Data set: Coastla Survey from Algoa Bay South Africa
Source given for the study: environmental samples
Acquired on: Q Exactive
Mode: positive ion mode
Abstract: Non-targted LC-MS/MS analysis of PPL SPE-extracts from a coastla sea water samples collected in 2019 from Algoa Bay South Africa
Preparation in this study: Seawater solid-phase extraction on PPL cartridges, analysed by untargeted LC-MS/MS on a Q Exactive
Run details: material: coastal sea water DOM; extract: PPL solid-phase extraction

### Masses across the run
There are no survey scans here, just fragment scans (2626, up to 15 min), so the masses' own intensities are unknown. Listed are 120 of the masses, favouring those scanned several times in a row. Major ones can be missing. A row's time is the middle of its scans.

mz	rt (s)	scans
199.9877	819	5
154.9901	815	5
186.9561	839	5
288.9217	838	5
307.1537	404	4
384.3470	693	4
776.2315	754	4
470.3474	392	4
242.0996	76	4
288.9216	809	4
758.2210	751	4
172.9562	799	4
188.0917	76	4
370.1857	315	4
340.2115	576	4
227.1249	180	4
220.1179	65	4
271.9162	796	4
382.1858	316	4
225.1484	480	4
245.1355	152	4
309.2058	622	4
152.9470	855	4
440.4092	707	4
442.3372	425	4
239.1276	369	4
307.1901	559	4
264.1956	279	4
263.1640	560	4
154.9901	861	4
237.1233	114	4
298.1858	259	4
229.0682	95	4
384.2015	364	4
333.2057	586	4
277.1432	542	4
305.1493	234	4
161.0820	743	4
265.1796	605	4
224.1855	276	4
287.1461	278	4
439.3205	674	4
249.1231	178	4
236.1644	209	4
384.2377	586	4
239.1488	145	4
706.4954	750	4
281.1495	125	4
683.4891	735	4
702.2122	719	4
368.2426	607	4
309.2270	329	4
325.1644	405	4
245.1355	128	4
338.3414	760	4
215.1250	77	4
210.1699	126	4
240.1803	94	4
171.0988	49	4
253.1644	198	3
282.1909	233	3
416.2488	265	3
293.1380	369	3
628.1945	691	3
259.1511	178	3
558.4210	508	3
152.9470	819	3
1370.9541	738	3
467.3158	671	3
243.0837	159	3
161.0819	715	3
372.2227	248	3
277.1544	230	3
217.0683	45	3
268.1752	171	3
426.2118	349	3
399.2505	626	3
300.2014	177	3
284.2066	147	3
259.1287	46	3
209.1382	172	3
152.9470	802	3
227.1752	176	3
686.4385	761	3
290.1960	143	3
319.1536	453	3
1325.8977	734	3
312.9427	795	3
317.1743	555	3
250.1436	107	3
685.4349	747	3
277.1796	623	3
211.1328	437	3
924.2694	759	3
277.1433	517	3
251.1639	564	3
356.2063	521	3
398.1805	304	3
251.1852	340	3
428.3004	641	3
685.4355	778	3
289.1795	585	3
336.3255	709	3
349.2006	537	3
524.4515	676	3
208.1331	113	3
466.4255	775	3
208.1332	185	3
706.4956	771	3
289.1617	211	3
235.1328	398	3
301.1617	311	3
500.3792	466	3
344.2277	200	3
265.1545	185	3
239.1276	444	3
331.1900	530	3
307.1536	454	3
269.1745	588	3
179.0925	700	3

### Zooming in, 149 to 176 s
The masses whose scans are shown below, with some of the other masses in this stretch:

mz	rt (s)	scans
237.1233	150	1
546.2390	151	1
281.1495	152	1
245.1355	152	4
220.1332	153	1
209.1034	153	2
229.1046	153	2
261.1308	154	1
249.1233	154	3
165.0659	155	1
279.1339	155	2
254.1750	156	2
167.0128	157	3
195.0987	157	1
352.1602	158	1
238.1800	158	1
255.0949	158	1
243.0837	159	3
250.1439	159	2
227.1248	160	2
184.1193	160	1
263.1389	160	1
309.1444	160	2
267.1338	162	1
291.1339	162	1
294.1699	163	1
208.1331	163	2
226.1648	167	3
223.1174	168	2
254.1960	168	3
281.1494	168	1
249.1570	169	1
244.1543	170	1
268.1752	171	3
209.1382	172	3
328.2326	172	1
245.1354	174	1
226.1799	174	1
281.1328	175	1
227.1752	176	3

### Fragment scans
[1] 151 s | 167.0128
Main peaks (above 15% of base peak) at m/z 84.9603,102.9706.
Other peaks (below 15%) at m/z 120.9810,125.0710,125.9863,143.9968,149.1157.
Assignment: Likely inorganic or metal-containing ion. Confidence 0.80.

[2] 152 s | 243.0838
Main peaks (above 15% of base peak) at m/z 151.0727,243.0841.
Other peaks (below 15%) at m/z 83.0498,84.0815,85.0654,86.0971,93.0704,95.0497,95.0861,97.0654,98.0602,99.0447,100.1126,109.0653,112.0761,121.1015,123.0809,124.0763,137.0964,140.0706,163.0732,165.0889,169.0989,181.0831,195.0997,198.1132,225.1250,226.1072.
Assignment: Likely formula C9H16O6 ([M+Na]+, ion C9H16NaO6+). This ion alone may not settle the call. Confidence 0.83.
Peak formulas, by exact mass: m/z 83.0498 C5H7O+ | m/z 151.0727 C7H12NaO2+ loss of C2H4O4 | m/z 163.0732 C8H12NaO2+ loss of CH4O4 | m/z 165.0889 C8H14NaO2+ loss of CH2O4 | m/z 181.0831 C8H14NaO3+ loss of CH2O3 | m/z 243.0841 precursor

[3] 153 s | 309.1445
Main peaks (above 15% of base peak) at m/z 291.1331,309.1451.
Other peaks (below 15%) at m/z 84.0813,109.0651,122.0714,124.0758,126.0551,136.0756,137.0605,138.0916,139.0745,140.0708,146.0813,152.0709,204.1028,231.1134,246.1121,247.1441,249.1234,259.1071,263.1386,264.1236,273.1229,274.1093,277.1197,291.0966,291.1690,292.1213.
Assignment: The ion is C15H21N2O5+.

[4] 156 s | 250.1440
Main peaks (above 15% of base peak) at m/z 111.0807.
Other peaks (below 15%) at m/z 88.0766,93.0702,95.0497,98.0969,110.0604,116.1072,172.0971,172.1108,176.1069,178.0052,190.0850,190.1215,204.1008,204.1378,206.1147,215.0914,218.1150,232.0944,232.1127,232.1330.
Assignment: Precursor loses H2O to 232.1330, C6H6 to 172.0971. Tentative formulas, best first: C14H20NO3+, score 0.94. If right, neutral C14H19NO3, [M+H]+. Assuming C14H20NO3+: assigned product ions: 232.1330 C14H18NO2+, 204.1378 C13H18NO+, 172.0971 C8H14NO3+, 116.1072 C6H14NO+, 111.0807 C7H11O+, 98.0969 C6H12N+, 95.0497 C6H7O+, 93.0702 C7H9+. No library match.

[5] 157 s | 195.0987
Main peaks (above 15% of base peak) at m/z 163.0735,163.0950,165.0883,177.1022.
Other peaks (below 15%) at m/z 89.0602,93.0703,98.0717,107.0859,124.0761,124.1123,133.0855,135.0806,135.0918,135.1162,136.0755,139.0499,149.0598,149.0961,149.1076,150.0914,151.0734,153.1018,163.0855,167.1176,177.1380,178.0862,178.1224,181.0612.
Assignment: Best ion formula, uncertain: C9H16NaO3+. This spectrum alone may not be enough to confirm it. Confidence 0.65.
Peak formulas, by exact mass: m/z 89.0602 C4H9O2+ | m/z 93.0703 C7H9+ | m/z 107.0859 C8H11+ | m/z 135.0806 C9H11O+ | m/z 163.0735 C8H12NaO2+ loss of CH4O | m/z 165.0883 C8H14NaO2+ loss of CH2O

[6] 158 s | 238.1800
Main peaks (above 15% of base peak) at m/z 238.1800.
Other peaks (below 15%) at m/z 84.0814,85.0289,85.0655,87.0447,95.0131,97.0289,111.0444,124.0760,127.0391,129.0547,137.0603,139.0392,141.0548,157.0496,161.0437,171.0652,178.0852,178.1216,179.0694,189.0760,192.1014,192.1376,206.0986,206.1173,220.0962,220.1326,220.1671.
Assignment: Best ion formula, uncertain: C14H24NO2+. This spectrum alone may not be enough to confirm it.

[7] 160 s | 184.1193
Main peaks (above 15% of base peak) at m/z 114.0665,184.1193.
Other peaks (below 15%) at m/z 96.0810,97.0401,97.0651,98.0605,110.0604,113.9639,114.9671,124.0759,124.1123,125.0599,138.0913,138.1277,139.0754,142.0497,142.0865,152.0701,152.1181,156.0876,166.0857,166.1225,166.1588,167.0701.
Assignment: Tentatively Simazine-2-hydroxy, CCNc1nc(O)nc(NCC)n1 (C7H13N5O, [M+H]+). Confidence 0.53.
Peak formulas, by exact mass: m/z 97.0401 C4H5N2O+ loss of C3H9N3 | m/z 114.0665 C4H8N3O+ loss of C3H6N2 | m/z 184.1193 precursor
Structure candidates for C7H13N5O [M+H]+, most likely first: 53% Simazine-2-hydroxy, CCNc1nc(O)nc(NCC)n1 | 47% not listed

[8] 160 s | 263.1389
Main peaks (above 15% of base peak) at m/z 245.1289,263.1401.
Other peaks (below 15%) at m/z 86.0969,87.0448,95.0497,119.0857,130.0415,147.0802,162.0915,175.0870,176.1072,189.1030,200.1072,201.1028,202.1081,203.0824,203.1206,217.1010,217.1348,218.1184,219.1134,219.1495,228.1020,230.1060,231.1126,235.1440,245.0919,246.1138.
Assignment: Best ion formula, uncertain: C14H19N2O3+. Confidence 0.90.
Peak formulas, by exact mass: m/z 87.0448 C4H7O2+ | m/z 95.0497 C6H7O+ | m/z 162.0915 C10H12NO+ | m/z 176.1072 C11H14NO+ loss of C3H5NO2 | m/z 189.1030 C11H13N2O+ loss of C3H6O2 | m/z 200.1072 C13H14NO+ loss of CH5NO2 | m/z 201.1028 C12H13N2O+ loss of C2H6O2 | m/z 203.0824 C11H11N2O2+ loss of C3H8O | m/z 218.1184 C13H16NO2+ loss of CH3NO | m/z 219.1495 C13H19N2O+ loss of CO2 | m/z 231.1126 C13H15N2O2+ loss of CH4O | m/z 235.1440 C13H19N2O2+ loss of CO | m/z 245.1289 C14H17N2O2+ loss of H2O | m/z 263.1401 precursor

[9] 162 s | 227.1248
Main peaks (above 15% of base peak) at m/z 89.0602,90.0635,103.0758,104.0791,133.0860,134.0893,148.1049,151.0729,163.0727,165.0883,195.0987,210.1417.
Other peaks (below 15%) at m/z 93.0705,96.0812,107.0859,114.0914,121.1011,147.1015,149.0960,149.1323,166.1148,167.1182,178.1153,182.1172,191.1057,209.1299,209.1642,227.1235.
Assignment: Best ion formula, uncertain: C8H15N6O2+. This ion alone may not settle the call.

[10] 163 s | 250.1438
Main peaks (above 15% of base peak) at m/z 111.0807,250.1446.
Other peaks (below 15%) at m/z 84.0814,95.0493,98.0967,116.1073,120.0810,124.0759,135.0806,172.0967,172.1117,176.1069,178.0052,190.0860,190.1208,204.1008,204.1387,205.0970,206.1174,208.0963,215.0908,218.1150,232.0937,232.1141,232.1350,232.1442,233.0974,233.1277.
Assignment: The ion is C14H20NO3+. A better scan would help confirm this. Confidence 0.96.
Peak formulas, by exact mass: m/z 84.0814 C5H10N+ | m/z 95.0493 C6H7O+ | m/z 98.0967 C6H12N+ | m/z 111.0807 C7H11O+ | m/z 116.1073 C6H14NO+ | m/z 120.0810 C8H10N+ | m/z 124.0759 C7H10NO+ | m/z 135.0806 C9H11O+ | m/z 172.0967 C8H14NO3+ loss of C6H6 | m/z 172.1117 C12H14N+ loss of C2H6O3 | m/z 176.1069 C11H14NO+ loss of C3H6O2 | m/z 190.0860 C11H12NO2+ loss of C3H8O | m/z 204.1387 C13H18NO+ loss of CH2O2 | m/z 206.1174 C12H16NO2+ loss of C2H4O | m/z 208.0963 C11H14NO3+ loss of C3H6 | m/z 250.1446 precursor

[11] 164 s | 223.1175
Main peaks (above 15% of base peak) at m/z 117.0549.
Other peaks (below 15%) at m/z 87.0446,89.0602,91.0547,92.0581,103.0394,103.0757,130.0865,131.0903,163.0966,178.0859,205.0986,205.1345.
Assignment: Likely formula C9H18O6 ([M+H]+, ion C9H19O6+). Confidence 0.97.
Peak formulas, by exact mass: m/z 87.0446 C4H7O2+ | m/z 89.0602 C4H9O2+ | m/z 91.0547 C7H7+ | m/z 117.0549 C5H9O3+ | m/z 163.0966 C7H15O4+ loss of C2H4O2
Structure candidates for C9H18O6 [M+H]+, most likely first: 22% methyl 2-[2-[2-(2-hydroxyethoxy)ethoxy]ethoxy]acetate, COC(=O)COCCOCCOCCO | 12% 2-[2-(2-hydroxyethoxy)ethoxy]ethyl 2-methoxyacetate, COCC(=O)OCCOCCOCCO | 66% not listed

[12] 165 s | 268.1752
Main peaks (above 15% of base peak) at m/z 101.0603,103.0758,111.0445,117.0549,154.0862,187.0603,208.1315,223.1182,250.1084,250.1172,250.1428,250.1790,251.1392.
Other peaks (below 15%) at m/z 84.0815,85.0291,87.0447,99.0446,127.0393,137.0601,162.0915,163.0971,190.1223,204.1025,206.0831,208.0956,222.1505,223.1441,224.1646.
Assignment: Best ion formula, uncertain: C11H26NO6+. Confidence 0.56.
Peak formulas, by exact mass: m/z 84.0815 C5H10N+ | m/z 85.0291 C4H5O2+ | m/z 87.0447 C4H7O2+ | m/z 99.0446 C5H7O2+ | m/z 101.0603 C5H9O2+ | m/z 103.0758 C5H11O2+ | m/z 111.0445 C6H7O2+ | m/z 117.0549 C5H9O3+ | m/z 127.0393 C6H7O3+ | m/z 137.0601 C8H9O2+ | m/z 154.0862 C8H12NO2+ | m/z 163.0971 C7H15O4+ | m/z 223.1182 C9H19O6+ loss of C2H7N

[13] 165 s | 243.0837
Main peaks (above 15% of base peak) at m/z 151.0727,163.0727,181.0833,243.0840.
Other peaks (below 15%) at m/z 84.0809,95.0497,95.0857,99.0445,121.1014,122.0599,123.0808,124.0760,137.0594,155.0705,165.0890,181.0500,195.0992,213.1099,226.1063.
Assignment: Best ion formula, uncertain: C9H16NaO6+. This ion alone may not settle the call. Confidence 0.69.
Peak formulas, by exact mass: m/z 151.0727 C7H12NaO2+ loss of C2H4O4 | m/z 163.0727 C8H12NaO2+ loss of CH4O4 | m/z 165.0890 C8H14NaO2+ loss of CH2O4 | m/z 181.0833 C8H14NaO3+ loss of CH2O3 | m/z 243.0840 precursor

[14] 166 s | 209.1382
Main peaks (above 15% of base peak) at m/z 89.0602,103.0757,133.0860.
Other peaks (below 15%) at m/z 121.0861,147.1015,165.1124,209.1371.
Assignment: The ion is C9H21O5+. Confidence 1.00.
Peak formulas, by exact mass: m/z 89.0602 C4H9O2+ | m/z 103.0757 C5H11O2+ | m/z 147.1015 C7H15O3+ loss of C2H6O2 | m/z 209.1371 precursor

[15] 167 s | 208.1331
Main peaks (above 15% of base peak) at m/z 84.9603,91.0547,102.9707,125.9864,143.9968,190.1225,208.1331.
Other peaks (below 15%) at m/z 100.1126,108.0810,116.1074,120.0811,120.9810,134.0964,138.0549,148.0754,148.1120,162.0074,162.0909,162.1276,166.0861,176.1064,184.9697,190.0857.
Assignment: The ion is C12H18NO2+.

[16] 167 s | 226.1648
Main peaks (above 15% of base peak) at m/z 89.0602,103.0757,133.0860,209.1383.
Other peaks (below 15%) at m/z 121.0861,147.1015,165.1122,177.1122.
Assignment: [M+NH4]+ of C9H20O5, probably COCCOCCOCCOCCO. Confidence 0.81.
Peak formulas, by exact mass: m/z 89.0602 C4H9O2+ | m/z 103.0757 C5H11O2+ from *CCOCCOC | m/z 147.1015 C7H15O3+ from *CCOCCOCCOC | m/z 165.1122 C7H17O4+ loss of C2H7NO | m/z 209.1383 C9H21O5+ loss of NH3
Structure candidates for C9H20O5 [M+NH4]+, most likely first: 81% COCCOCCOCCOCCO | 19% not listed

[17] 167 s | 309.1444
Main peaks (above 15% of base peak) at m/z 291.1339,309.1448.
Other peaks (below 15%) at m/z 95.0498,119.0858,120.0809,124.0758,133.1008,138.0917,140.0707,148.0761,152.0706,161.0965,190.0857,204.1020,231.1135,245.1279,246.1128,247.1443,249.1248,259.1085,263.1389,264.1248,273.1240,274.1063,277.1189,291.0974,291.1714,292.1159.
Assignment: The ion is C15H21N2O5+. Confidence 0.98.
Peak formulas, by exact mass: m/z 95.0498 C6H7O+ | m/z 119.0858 C9H11+ | m/z 120.0809 C8H10N+ | m/z 124.0758 C7H10NO+ | m/z 138.0917 C8H12NO+ | m/z 140.0707 C7H10NO2+ | m/z 148.0761 C9H10NO+ | m/z 152.0706 C8H10NO2+ | m/z 161.0965 C11H13O+ | m/z 190.0857 C11H12NO2+ | m/z 204.1020 C12H14NO2+ | m/z 231.1135 C13H15N2O2+ loss of C2H6O3 | m/z 245.1279 C14H17N2O2+ loss of CH2O2 + H2O | m/z 246.1128 C14H16NO3+ loss of CH5NO2 | m/z 247.1443 C14H19N2O2+ loss of CH2O3 | m/z 259.1085 C14H15N2O3+ | m/z 263.1389 C14H19N2O3+ loss of CH2O2 | m/z 273.1240 C15H17N2O3+ loss of 2 H2O | m/z 277.1189 C14H17N2O4+ loss of CH4O | m/z 291.1339 C15H19N2O4+ loss of H2O | m/z 309.1448 precursor

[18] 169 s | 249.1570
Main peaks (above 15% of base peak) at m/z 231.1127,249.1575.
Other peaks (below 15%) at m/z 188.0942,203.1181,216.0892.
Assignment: The ion is C12H22N2NaO2+. This ion alone may not settle the call. Much of the strong signal is not assigned to this ion.

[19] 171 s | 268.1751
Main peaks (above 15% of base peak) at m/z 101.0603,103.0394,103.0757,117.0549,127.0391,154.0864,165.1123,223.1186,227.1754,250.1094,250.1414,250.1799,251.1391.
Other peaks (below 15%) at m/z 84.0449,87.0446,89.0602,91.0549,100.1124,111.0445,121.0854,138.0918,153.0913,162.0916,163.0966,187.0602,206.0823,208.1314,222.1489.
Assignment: Best ion formula, uncertain: C11H26NO6+. Confidence 0.79.
Peak formulas, by exact mass: m/z 87.0446 C4H7O2+ | m/z 89.0602 C4H9O2+ | m/z 91.0549 C7H7+ | m/z 101.0603 C5H9O2+ | m/z 103.0394 C4H7O3+ | m/z 103.0757 C5H11O2+ | m/z 111.0445 C6H7O2+ | m/z 117.0549 C5H9O3+ | m/z 121.0854 C5H13O3+ | m/z 127.0391 C6H7O3+ | m/z 153.0913 C9H13O2+ | m/z 154.0864 C8H12NO2+ | m/z 163.0966 C7H15O4+ | m/z 165.1123 C7H17O4+ | m/z 223.1186 C9H19O6+ loss of C2H7N

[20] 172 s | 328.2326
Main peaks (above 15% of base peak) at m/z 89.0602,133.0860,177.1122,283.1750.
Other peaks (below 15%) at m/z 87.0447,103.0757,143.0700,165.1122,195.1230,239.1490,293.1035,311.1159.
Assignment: Tentatively CCOCCOCCOCCOCCOCCOCCO (C14H30O7, [M+NH4]+). Confidence 0.63. Class: Organooxygen compounds.
Peak formulas, by exact mass: m/z 89.0602 C4H9O2+ | m/z 177.1122 C8H17O4+ | m/z 195.1230 C8H19O5+ | m/z 239.1490 C10H23O6+ loss of C4H11NO | m/z 283.1750 C12H27O7+ loss of C2H7N
Structure candidates for C14H30O7 [M+NH4]+, most likely first: 63% CCOCCOCCOCCOCCOCCOCCO | 37% not listed

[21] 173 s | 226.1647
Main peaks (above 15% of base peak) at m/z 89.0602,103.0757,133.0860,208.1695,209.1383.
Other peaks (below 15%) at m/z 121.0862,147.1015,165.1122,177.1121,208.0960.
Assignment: Tentatively COCCOCCOCCOCCO (C9H20O5, [M+NH4]+). Confidence 0.70. Class: Organooxygen compounds.
Peak formulas, by exact mass: m/z 89.0602 C4H9O2+ | m/z 103.0757 C5H11O2+ | m/z 147.1015 C7H15O3+ | m/z 165.1122 C7H17O4+ loss of C2H7NO | m/z 209.1383 C9H21O5+ loss of NH3
Structure candidates for C9H20O5 [M+NH4]+, most likely first: 70% COCCOCCOCCOCCO | 30% not listed

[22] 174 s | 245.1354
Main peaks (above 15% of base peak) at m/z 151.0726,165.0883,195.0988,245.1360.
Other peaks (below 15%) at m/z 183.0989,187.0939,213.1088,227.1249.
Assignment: Best ion formula, uncertain: C8H17N6O3+. Confidence 0.70.
Peak formulas, by exact mass: m/z 165.0883 C6H9N6+ | m/z 183.0989 C6H11N6O+ loss of C2H6O2 | m/z 195.0988 C7H11N6O+ | m/z 213.1088 C7H13N6O2+ loss of CH4O | m/z 227.1249 C8H15N6O2+ loss of H2O | m/z 245.1360 precursor

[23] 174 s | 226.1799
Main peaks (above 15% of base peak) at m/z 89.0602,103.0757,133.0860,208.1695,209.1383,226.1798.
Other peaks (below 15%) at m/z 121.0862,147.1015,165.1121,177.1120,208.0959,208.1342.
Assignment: Best ion formula, uncertain: C13H24NO2+. Confidence 0.64.
Peak formulas, by exact mass: m/z 103.0757 C5H11O2+ | m/z 208.1695 C13H22NO+ loss of H2O | m/z 226.1798 precursor

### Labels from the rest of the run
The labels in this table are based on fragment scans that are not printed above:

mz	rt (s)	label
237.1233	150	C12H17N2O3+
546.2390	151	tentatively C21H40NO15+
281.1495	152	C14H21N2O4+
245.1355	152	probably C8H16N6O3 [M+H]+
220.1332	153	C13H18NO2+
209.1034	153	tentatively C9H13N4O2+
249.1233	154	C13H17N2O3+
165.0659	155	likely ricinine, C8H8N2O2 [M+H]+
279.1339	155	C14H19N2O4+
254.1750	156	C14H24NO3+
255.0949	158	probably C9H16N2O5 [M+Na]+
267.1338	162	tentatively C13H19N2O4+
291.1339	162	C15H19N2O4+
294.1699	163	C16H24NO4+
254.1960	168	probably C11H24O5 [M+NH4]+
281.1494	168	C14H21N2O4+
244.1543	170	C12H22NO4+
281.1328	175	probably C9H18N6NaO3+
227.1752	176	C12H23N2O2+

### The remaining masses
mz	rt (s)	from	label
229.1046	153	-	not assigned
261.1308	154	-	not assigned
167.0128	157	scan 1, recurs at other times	probably an inorganic or metal-containing ion (perhaps background, or a peak's tail)
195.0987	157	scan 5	tentatively C9H16NaO3+
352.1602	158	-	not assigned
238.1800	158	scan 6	tentatively C14H24NO2+
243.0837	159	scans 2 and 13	probably C9H16O6 [M+Na]+
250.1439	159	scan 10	probably C14H20NO3+
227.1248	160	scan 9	tentatively C8H15N6O2+
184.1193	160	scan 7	tentatively Simazine-2-hydroxy, C7H13N5O [M+H]+
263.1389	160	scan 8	tentatively C14H19N2O3+
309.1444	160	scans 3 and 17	probably C15H21N2O5+
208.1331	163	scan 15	probably C12H18NO2+
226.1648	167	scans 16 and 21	likely COCCOCCOCCOCCO, C9H20O5 [M+NH4]+, usually a lab contaminant
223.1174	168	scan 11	probably C9H18O6 [M+H]+
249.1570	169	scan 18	probably C12H22N2NaO2+ (the spectrum may be mixed)
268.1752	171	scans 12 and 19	tentatively C11H26NO6+
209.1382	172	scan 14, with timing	probably [M+H]+ of the molecule that gives 226.1648 (likely COCCOCCOCCOCCO), usually a lab contaminant
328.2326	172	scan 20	tentatively CCOCCOCCOCCOCCOCCOCCO, C14H30O7 [M+NH4]+, usually a lab contaminant
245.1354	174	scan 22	tentatively C8H17N6O3+
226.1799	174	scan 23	tentatively C13H24NO2+

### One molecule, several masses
- At 167 s, 2 masses probably come from one molecule, likely COCCOCCOCCOCCO (C9H20O5), usually a lab contaminant: 226.1648 [M+NH4]+ and 209.1382 [M+H]+.